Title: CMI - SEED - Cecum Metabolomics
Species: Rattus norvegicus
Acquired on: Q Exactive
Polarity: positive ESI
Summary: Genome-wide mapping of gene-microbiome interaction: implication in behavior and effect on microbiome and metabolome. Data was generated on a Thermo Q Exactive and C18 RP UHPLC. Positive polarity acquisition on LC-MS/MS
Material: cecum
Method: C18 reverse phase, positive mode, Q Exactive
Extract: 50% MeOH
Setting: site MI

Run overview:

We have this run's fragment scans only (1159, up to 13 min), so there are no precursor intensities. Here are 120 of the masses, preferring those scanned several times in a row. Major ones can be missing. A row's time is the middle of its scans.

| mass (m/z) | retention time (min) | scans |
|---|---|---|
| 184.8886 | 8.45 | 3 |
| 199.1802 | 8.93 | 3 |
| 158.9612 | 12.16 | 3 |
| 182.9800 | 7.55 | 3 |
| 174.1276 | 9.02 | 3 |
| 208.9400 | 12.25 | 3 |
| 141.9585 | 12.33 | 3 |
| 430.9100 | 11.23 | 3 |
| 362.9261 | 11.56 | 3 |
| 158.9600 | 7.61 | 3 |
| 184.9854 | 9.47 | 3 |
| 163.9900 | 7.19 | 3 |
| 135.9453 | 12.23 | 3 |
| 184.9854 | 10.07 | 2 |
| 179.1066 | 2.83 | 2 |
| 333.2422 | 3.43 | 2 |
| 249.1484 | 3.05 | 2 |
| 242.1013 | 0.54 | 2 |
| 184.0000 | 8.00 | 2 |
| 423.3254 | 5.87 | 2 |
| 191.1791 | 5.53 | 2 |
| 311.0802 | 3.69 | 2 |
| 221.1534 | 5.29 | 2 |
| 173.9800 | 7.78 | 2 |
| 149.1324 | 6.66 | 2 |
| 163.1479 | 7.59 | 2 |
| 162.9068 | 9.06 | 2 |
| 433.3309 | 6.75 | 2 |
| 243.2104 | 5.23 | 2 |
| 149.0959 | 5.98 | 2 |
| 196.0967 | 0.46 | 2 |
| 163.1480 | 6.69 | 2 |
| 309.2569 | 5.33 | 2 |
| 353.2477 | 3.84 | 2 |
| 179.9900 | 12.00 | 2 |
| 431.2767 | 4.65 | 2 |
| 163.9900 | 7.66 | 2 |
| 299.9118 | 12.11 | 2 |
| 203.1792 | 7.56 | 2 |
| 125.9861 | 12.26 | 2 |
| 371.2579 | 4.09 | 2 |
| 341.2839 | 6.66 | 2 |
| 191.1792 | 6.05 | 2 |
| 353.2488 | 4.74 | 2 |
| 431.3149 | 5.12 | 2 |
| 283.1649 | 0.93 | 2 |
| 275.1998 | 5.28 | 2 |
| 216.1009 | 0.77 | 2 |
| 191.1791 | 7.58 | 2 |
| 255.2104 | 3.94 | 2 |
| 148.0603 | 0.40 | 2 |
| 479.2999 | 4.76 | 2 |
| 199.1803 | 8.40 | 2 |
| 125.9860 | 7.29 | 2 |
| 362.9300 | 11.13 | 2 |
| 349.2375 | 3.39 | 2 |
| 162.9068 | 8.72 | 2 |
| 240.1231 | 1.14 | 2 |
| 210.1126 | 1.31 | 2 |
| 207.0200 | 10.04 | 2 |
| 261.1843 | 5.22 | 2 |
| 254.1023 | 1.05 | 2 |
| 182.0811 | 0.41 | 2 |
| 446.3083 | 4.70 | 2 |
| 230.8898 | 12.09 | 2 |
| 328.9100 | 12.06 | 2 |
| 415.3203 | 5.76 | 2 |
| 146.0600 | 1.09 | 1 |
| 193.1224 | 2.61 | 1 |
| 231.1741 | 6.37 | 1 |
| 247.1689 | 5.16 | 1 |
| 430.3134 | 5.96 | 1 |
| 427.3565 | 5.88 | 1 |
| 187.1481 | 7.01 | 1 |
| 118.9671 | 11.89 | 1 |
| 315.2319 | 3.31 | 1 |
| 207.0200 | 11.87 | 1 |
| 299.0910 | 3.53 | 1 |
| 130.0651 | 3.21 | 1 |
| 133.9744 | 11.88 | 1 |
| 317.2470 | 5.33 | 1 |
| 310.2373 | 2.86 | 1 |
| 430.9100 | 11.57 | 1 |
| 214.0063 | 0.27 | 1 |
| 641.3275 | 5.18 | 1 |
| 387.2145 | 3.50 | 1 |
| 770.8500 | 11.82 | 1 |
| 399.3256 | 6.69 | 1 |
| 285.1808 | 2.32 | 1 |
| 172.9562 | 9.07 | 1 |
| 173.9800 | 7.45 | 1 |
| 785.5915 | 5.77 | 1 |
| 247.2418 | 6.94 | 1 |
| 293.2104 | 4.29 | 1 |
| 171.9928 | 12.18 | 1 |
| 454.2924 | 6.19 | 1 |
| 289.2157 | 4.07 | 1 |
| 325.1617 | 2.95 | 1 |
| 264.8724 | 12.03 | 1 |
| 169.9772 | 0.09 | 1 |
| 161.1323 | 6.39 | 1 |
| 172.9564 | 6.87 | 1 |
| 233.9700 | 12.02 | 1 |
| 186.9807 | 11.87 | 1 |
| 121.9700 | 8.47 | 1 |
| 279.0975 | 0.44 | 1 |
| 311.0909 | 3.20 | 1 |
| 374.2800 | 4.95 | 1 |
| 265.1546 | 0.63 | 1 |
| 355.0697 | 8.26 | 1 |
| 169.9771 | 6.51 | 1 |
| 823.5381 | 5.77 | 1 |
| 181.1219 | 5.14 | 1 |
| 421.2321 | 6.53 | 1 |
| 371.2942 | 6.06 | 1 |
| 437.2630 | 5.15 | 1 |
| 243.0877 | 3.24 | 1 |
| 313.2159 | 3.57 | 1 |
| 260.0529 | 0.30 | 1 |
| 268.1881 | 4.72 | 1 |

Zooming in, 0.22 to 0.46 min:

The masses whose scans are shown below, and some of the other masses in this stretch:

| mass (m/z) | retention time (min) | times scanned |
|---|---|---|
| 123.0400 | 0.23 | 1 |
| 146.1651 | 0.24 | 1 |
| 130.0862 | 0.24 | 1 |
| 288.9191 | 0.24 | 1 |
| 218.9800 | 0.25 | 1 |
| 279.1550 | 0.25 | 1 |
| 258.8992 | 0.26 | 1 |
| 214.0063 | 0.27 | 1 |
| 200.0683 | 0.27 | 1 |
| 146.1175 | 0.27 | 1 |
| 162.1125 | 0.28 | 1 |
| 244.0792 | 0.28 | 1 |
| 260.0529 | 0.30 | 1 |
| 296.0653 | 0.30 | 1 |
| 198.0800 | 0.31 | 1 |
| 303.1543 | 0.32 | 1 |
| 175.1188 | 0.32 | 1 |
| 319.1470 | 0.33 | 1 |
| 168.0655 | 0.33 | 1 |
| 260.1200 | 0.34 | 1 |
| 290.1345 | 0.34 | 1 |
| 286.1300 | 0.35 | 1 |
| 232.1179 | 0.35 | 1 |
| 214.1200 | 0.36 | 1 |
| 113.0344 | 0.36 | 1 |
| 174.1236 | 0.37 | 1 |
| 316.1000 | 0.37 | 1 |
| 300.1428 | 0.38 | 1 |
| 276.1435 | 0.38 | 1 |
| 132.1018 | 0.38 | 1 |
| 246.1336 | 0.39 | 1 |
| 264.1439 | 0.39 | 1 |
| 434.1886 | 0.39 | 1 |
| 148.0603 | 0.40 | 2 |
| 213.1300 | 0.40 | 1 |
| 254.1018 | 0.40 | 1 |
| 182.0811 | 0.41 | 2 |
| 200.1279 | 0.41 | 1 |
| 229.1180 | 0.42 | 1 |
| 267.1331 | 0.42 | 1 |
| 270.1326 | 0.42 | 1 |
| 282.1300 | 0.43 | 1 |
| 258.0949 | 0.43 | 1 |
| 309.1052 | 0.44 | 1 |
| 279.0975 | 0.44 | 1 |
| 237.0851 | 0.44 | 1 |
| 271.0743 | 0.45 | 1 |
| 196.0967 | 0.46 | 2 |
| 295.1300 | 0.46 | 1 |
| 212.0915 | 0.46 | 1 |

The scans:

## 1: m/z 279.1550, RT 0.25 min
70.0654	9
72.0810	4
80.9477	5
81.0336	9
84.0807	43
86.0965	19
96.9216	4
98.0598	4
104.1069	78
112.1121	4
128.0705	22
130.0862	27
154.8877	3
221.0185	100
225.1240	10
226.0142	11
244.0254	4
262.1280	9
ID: C11H23N2O6+; most likely C11H22N2O6 as [M+H]+. No structure assigned. This scan alone may not settle the call. Confidence 0.93.
Assigned peaks:
  70.0654: C4H8N+
  81.0336: C5H5O+
  84.0807: C5H10N+
  86.0965: C5H12N+
  104.1069: C5H14NO+
  112.1121: C7H14N+
  128.0705: C6H10NO2+
  130.0862: C6H12NO2+
  225.1240: C11H17N2O3+ (3 H2O lost)
  262.1280: C11H20NO6+ (NH3 lost)
Possible structures for C11H22N2O6 [M+H]+ (probability):
  NC(CCCCNCC(=O)C(O)C(O)CO)C(=O)O (36%)
  NC(CCCCNCC1(O)OCC(O)C1O)C(=O)O (21%)
  none of these (43%)

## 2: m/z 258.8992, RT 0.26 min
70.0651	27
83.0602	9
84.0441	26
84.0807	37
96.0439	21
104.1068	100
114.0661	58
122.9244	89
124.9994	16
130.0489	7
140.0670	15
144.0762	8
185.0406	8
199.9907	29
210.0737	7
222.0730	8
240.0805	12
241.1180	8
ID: Probably not a sample metabolite as such: salt cluster ion, C3H3O6Na2K2+. This scan alone may not settle the call. Confidence 0.95.

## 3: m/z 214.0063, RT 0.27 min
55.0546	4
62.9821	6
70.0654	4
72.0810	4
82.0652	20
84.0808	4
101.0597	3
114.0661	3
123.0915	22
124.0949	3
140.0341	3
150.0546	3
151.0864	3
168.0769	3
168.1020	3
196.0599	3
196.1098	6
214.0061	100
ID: Unassigned.

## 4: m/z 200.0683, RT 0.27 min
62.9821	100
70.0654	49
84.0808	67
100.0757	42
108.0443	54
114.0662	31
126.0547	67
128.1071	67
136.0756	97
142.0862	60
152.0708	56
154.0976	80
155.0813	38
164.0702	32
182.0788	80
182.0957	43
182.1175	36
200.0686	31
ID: The ion is C7H15KNO3+. Another ion of the same compound would help confirm this.

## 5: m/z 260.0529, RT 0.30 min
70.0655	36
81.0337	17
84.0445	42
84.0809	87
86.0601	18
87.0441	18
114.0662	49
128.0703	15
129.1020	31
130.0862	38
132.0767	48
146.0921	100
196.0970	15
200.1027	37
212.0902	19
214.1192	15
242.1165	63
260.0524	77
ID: Ion formula probably C11H11NNaO5+. Another ion of the same compound would help confirm this.

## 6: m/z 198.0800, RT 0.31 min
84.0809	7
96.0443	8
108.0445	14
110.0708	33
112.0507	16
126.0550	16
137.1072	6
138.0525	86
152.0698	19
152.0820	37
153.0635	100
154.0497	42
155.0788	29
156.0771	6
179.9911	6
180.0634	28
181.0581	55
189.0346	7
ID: Fragments with one fitting formula: 137.1072 C8H13N2+, 110.0708 C5H8N3+, 84.0809 C5H10N+. Often a marker: 110.0708 (histidine immonium); isomers are possible.

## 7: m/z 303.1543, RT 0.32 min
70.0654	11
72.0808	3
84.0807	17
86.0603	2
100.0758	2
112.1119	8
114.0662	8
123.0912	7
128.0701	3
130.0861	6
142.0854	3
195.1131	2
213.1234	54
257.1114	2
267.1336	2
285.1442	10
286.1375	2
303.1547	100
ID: Ion formula probably C13H23N2O6+. Another ion of the same compound would help confirm this. Confidence 0.66.
Assigned peaks:
  70.0654: C4H8N+
  72.0808: C4H10N+
  84.0807: C5H10N+
  86.0603: C4H8NO+
  112.1119: C7H14N+
  123.0912: C7H11N2+
  128.0701: C6H10NO2+
  130.0861: C6H12NO2+
  142.0854: C7H12NO2+
  213.1234: C10H17N2O3+ (C3H6O3 lost)
  267.1336: C13H19N2O4+ (2 H2O lost)
  285.1442: C13H21N2O5+ (H2O lost)
  303.1547: precursor

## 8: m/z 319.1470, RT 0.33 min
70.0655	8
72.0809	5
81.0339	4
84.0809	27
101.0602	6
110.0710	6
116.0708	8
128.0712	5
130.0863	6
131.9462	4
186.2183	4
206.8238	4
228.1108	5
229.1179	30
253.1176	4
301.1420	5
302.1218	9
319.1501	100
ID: Fragments with one fitting formula: 130.0863 C6H12NO2+, 128.0712 C6H10NO2+, 116.0708 C5H10NO2+, 110.0710 C5H8N3+, 101.0602 C5H9O2+, 84.0809 C5H10N+, 81.0339 C5H5O+, 72.0809 C4H10N+, 70.0655 C4H8N+. Often a marker: 110.0710 (histidine immonium), 84.0809 (lysine or pipecolate immonium), 70.0655 (proline immonium); isomers are possible.

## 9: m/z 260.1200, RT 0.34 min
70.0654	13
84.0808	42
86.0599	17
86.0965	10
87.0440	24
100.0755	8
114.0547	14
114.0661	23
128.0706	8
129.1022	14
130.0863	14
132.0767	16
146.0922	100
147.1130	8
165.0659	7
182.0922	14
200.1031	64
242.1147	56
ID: Fragments with one fitting formula: 147.1130 C6H15N2O2+, 146.0922 C5H12N3O2+, 130.0863 C6H12NO2+, 129.1022 C6H13N2O+, 100.0755 C5H10NO+, 87.0440 C4H7O2+, 86.0599 C4H8NO+, 70.0654 C4H8N+.

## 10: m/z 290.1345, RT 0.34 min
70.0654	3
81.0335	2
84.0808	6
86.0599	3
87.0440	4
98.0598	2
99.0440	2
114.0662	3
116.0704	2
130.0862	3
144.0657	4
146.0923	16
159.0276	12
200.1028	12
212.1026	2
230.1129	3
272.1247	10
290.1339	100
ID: The ion is C11H20N3O6+. This scan alone may not settle the call. Confidence 0.91.
Assigned peaks:
  70.0654: C4H8N+
  81.0335: C5H5O+
  84.0808: C5H10N+
  86.0599: C4H8NO+
  87.0440: C4H7O2+
  98.0598: C5H8NO+
  99.0440: C5H7O2+
  114.0662: C4H8N3O+
  116.0704: C5H10NO2+
  130.0862: C6H12NO2+
  144.0657: C6H10NO3+
  146.0923: C5H12N3O2+
  159.0276: C4H5N3O4+•
  200.1028: C8H14N3O3+ (C3H6O3 lost)
  212.1026: C9H14N3O3+ (C2H6O3 lost)
  230.1129: C9H16N3O4+ (C2H4O2 lost)
  272.1247: C11H18N3O5+ (H2O lost)
  290.1339: precursor

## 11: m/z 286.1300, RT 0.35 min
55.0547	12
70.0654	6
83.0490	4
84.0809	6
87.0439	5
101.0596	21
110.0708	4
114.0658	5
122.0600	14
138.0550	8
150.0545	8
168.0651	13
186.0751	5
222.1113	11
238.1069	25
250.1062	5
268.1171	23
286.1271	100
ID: Fragments with one fitting formula: 168.0651 C8H10NO3+, 138.0550 C7H8NO2+, 122.0600 C7H8NO+, 114.0658 C4H8N3O+, 110.0708 C5H8N3+, 101.0596 C5H9O2+, 87.0439 C4H7O2+, 84.0809 C5H10N+, 83.0490 C5H7O+, 70.0654 C4H8N+, 55.0547 C4H7+. Often a marker: 110.0708 (histidine immonium), 84.0809 (lysine or pipecolate immonium), 70.0654 (proline immonium); isomers are possible.

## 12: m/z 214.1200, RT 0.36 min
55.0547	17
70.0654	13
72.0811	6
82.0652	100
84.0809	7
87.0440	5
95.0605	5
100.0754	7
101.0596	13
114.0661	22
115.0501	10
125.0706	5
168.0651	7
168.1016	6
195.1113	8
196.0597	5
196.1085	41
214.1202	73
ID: Mass differences fit H2O to 196.1085. Fragments with one fitting formula: 115.0501 C4H7N2O2+, 114.0661 C4H8N3O+, 101.0596 C5H9O2+, 100.0754 C5H10NO+, 84.0809 C5H10N+, 82.0652 C5H8N+, 72.0811 C4H10N+, 70.0654 C4H8N+, 55.0547 C4H7+.

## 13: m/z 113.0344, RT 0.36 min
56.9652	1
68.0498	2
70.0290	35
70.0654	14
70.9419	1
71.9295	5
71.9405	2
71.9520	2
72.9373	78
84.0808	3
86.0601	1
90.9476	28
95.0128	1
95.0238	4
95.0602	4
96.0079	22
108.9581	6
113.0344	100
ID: Likely Uracil, O=c1cc[nH]c(=O)[nH]1 (C4H4N2O2, [M+H]+).

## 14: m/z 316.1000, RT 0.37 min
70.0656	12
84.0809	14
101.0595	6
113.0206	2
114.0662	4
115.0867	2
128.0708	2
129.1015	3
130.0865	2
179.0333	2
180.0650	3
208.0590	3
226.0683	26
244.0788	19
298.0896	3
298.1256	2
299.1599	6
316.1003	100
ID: Likely N-Acetylmuramic Acid, CC(=O)NC1C(O)OC(CO)C(O)C1OC(C)C(=O)O (C11H19NO8, [M+Na]+). Confidence 0.80. Class: Organooxygen compounds.
Assigned peaks:
  70.0656: C4H8N+
  84.0809: C5H10N+
  101.0595: C5H9O2+
  113.0206: C3H6NaO3+
  128.0708: C6H10NO2+
  130.0865: C6H12NO2+
  179.0333: C9H7O4+
  180.0650: C9H10NO3+
  226.0683: C8H13NNaO5+ (C3H6O3 lost)
  244.0788: C8H15NNaO6+ (C3H4O2 lost)
  298.0896: C11H17NNaO7+ (H2O lost)
  316.1003: precursor
Possible structures for C11H19NO8 [M+Na]+ (probability):
  N-Acetylmuramic Acid, CC(=O)NC1C(O)OC(CO)C(O)C1OC(C)C(=O)O (87%)
  none of these (13%)

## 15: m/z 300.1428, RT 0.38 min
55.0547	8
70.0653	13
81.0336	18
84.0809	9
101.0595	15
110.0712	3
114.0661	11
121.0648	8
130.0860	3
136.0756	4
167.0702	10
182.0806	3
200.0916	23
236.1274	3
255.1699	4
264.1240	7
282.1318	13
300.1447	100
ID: Mass differences fit H2O to 282.1318, CH2O2 + H2O to 236.1274. Tentative formulas, best first: C14H22NO6+ 0.72. Top candidate: [M+H]+ of C14H21NO6. If C14H22NO6+: assigned product ions: 236.1274 C13H18NO3+, 200.0916 C9H14NO4+, 182.0806 C9H12NO3+, 167.0702 C9H11O3+, 136.0756 C8H10NO+, 130.0860 C6H12NO2+, 121.0648 C8H9O+, 101.0595 C5H9O2+, 84.0809 C5H10N+, 81.0336 C5H5O+, 70.0653 C4H8N+, 55.0547 C4H7+.

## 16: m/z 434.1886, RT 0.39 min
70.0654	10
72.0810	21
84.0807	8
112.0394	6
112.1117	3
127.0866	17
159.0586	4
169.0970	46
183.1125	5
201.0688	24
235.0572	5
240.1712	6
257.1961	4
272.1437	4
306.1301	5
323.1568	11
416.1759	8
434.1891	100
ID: C17H32N5O4S2+; most likely C17H31N5O4S2 as [M+H]+. No structure assigned. Confidence 0.87. Class: Carboxylic acids and derivatives.
Assigned peaks:
  70.0654: C4H8N+
  72.0810: C4H10N+
  84.0807: C5H10N+
  112.0394: C5H6NO2+
  112.1117: C7H14N+
  127.0866: C6H11N2O+
  159.0586: C6H11N2OS+
  169.0970: C8H13N2O2+
  183.1125: C9H15N2O2+
  240.1712: C12H22N3O2+
  257.1961: C12H25N4O2+
  306.1301: C12H24N3O2S2+
  323.1568: C12H27N4O2S2+
  434.1891: precursor

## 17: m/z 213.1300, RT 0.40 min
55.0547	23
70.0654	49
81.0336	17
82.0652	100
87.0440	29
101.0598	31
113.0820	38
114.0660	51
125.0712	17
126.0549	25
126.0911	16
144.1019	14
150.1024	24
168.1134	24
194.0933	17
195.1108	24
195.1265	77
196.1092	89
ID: Fragments with one fitting formula: 81.0336 C5H5O+, 55.0547 C4H7+.

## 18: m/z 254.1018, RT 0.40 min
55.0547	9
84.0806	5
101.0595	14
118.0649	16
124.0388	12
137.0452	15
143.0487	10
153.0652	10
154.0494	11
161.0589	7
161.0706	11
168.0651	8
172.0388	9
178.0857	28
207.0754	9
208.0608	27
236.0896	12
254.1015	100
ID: Ion formula probably C12H16NO5+. Confidence 0.54.
Assigned peaks:
  55.0547: C4H7+
  84.0806: C5H10N+
  101.0595: C5H9O2+
  118.0649: C8H8N+
  124.0388: C6H6NO2+
  137.0452: C4H9O5+
  143.0487: C10H7O+
  154.0494: C7H8NO3+
  161.0589: C10H9O2+ (C2H7NO3 lost)
  168.0651: C8H10NO3+ (C4H6O2 lost)
  172.0388: C10H6NO2+
  178.0857: C10H12NO2+ (C2H4O3 lost)
  208.0608: C10H10NO4+ (C2H6O lost)
  254.1015: precursor

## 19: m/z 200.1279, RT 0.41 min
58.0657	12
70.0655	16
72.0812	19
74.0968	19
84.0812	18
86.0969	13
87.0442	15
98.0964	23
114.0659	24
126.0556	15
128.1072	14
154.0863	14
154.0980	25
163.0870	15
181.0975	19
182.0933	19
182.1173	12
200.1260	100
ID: Mass differences fit H2O to 182.1173, C2H6O to 154.0863. Fragments with one fitting formula: 154.0863 C8H12NO2+, 128.1072 C7H14NO+, 98.0964 C6H12N+, 87.0442 C4H7O2+, 86.0969 C5H12N+, 84.0812 C5H10N+, 74.0968 C4H12N+, 72.0812 C4H10N+, 70.0655 C4H8N+, 58.0657 C3H8N+. Often a marker: 86.0969 (leucine or isoleucine immonium), 84.0812 (lysine or pipecolate immonium), 70.0655 (proline immonium); isomers are possible.

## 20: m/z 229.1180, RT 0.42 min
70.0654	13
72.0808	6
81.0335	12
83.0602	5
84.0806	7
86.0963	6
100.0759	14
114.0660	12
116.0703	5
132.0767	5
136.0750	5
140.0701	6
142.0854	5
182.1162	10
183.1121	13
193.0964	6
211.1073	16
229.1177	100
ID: The ion is C10H17N2O4+. Confidence 0.99.
Assigned peaks:
  70.0654: C4H8N+
  72.0808: C4H10N+
  81.0335: C5H5O+
  83.0602: C4H7N2+
  84.0806: C5H10N+
  86.0963: C5H12N+
  100.0759: C5H10NO+
  116.0703: C5H10NO2+
  136.0750: C8H10NO+ (C2H7NO3 lost)
  140.0701: C7H10NO2+ (C3H7NO2 lost)
  142.0854: C7H12NO2+ (C3H5NO2 lost)
  183.1121: C9H15N2O2+ (CH2O2 lost)
  193.0964: C10H13N2O2+ (2 H2O lost)
  211.1073: C10H15N2O3+ (H2O lost)
  229.1177: precursor

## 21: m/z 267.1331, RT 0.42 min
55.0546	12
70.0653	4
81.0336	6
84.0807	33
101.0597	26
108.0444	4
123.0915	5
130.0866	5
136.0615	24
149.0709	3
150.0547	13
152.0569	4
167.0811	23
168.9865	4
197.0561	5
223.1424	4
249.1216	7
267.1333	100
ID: Ion formula probably C13H19N2O4+. Another ion of the same compound would help confirm this. Confidence 0.86.
Assigned peaks:
  55.0546: C4H7+
  70.0653: C4H8N+
  81.0336: C5H5O+
  84.0807: C5H10N+
  101.0597: C5H9O2+
  108.0444: C6H6NO+
  123.0915: C7H11N2+
  130.0866: C6H12NO2+
  149.0709: C8H9N2O+
  150.0547: C8H8NO2+
  167.0811: C8H11N2O2+
  197.0561: C8H9N2O4+ (C5H10 lost)
  267.1333: precursor

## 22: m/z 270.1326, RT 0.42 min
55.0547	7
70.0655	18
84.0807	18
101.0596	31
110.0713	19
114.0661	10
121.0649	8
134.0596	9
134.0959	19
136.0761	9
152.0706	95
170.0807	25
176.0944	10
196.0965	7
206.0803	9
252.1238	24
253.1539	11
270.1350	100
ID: Ion formula probably C13H20NO5+. Another ion of the same compound would help confirm this. Confidence 0.80.
Assigned peaks:
  55.0547: C4H7+
  70.0655: C4H8N+
  84.0807: C5H10N+
  101.0596: C5H9O2+
  121.0649: C8H9O+
  134.0596: C8H8NO+
  134.0959: C9H12N+
  136.0761: C8H10NO+
  152.0706: C8H10NO2+
  170.0807: C8H12NO3+
  196.0965: C10H14NO3+ (C3H6O2 lost)
  206.0803: C11H12NO3+
  252.1238: C13H18NO4+ (H2O lost)
  270.1350: precursor

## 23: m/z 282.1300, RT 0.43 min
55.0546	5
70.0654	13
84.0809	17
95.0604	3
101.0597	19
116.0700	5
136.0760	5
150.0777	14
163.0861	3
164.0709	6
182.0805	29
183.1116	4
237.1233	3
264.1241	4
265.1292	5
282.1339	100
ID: Fragments with one fitting formula: 150.0777 C6H8N5+, 116.0700 C5H10NO2+, 101.0597 C5H9O2+, 84.0809 C5H10N+, 70.0654 C4H8N+, 55.0546 C4H7+. Often a marker: 84.0809 (lysine or pipecolate immonium), 70.0654 (proline immonium); isomers are possible.

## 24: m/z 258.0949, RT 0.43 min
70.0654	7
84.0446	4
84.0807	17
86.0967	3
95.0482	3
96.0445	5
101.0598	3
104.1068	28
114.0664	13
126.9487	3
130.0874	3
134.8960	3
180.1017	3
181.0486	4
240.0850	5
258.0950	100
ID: Ion formula probably C9H17NNaO6+. Another ion of the same compound would help confirm this. Confidence 0.68.
Assigned peaks:
  70.0654: C4H8N+
  84.0446: C4H6NO+
  84.0807: C5H10N+
  86.0967: C5H12N+
  95.0482: C6H7O+
  96.0445: C5H6NO+
  101.0598: C5H9O2+
  104.1068: C5H14NO+
  181.0486: C9H9O4+
  240.0850: C9H15NNaO5+ (H2O lost)
  258.0950: precursor

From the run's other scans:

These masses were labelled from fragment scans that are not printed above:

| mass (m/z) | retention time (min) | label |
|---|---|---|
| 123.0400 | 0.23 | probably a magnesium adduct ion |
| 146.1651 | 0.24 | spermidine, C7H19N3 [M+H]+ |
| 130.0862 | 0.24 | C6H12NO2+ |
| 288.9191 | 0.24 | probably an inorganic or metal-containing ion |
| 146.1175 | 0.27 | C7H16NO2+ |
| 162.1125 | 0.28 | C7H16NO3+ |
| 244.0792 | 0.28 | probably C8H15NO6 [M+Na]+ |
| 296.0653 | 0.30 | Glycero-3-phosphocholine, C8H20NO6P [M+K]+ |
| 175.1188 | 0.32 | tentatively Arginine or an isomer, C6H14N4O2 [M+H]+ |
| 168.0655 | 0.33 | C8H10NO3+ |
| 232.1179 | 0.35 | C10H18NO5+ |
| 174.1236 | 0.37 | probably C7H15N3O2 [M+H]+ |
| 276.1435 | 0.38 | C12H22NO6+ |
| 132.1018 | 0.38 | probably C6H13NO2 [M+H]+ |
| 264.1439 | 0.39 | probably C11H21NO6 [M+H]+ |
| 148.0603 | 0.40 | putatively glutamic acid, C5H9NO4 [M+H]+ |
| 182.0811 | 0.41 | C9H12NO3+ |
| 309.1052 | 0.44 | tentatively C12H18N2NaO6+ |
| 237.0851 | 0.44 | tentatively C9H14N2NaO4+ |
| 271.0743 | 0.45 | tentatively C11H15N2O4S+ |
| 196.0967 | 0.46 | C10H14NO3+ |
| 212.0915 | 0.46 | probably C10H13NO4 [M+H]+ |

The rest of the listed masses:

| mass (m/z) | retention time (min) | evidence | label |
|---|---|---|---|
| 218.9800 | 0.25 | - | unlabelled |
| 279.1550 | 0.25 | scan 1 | probably C11H22N2O6 [M+H]+ |
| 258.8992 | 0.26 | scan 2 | probably a salt cluster ion |
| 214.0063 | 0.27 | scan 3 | unlabelled |
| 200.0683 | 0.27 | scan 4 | probably C7H15KNO3+ |
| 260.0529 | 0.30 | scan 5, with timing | tentatively C11H11NNaO5+, though it may just be [M+K]+ of the molecule that gives 244.0792 (C8H15NO6) |
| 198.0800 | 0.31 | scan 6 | unlabelled |
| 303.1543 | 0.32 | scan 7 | tentatively C13H23N2O6+ |
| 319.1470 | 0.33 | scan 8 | unlabelled |
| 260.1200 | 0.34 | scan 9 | unlabelled |
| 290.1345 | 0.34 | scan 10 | probably C11H20N3O6+ |
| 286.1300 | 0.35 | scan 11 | unlabelled |
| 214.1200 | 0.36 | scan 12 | unlabelled |
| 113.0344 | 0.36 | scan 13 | likely Uracil, C4H4N2O2 [M+H]+ |
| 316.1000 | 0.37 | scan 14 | likely N-Acetylmuramic Acid, C11H19NO8 [M+Na]+ |
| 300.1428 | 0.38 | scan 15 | unlabelled |
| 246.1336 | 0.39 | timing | probably [M+H-H2O]+ of the molecule that gives 264.1439 (C11H21NO6) |
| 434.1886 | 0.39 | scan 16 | probably C17H31N5O4S2 [M+H]+ |
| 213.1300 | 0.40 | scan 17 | unlabelled |
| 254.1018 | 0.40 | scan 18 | tentatively C12H16NO5+ |
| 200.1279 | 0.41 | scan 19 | unlabelled |
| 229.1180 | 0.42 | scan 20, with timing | probably [M+NH4]+ of the molecule that gives 212.0915 (C10H13NO4) |
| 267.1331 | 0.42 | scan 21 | tentatively C13H19N2O4+ |
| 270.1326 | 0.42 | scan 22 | tentatively C13H20NO5+ |
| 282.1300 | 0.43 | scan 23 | unlabelled |
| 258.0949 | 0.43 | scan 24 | tentatively C9H17NNaO6+ |
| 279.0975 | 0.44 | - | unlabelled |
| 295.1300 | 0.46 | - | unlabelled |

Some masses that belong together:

- At 0.39 min, 2 masses probably come from one molecule, C11H21NO6: 264.1439 [M+H]+ and 246.1336 [M+H-H2O]+.
- At 0.46 min, 2 masses probably come from one molecule, C10H13NO4: 212.0915 [M+H]+ and 229.1180 [M+NH4]+.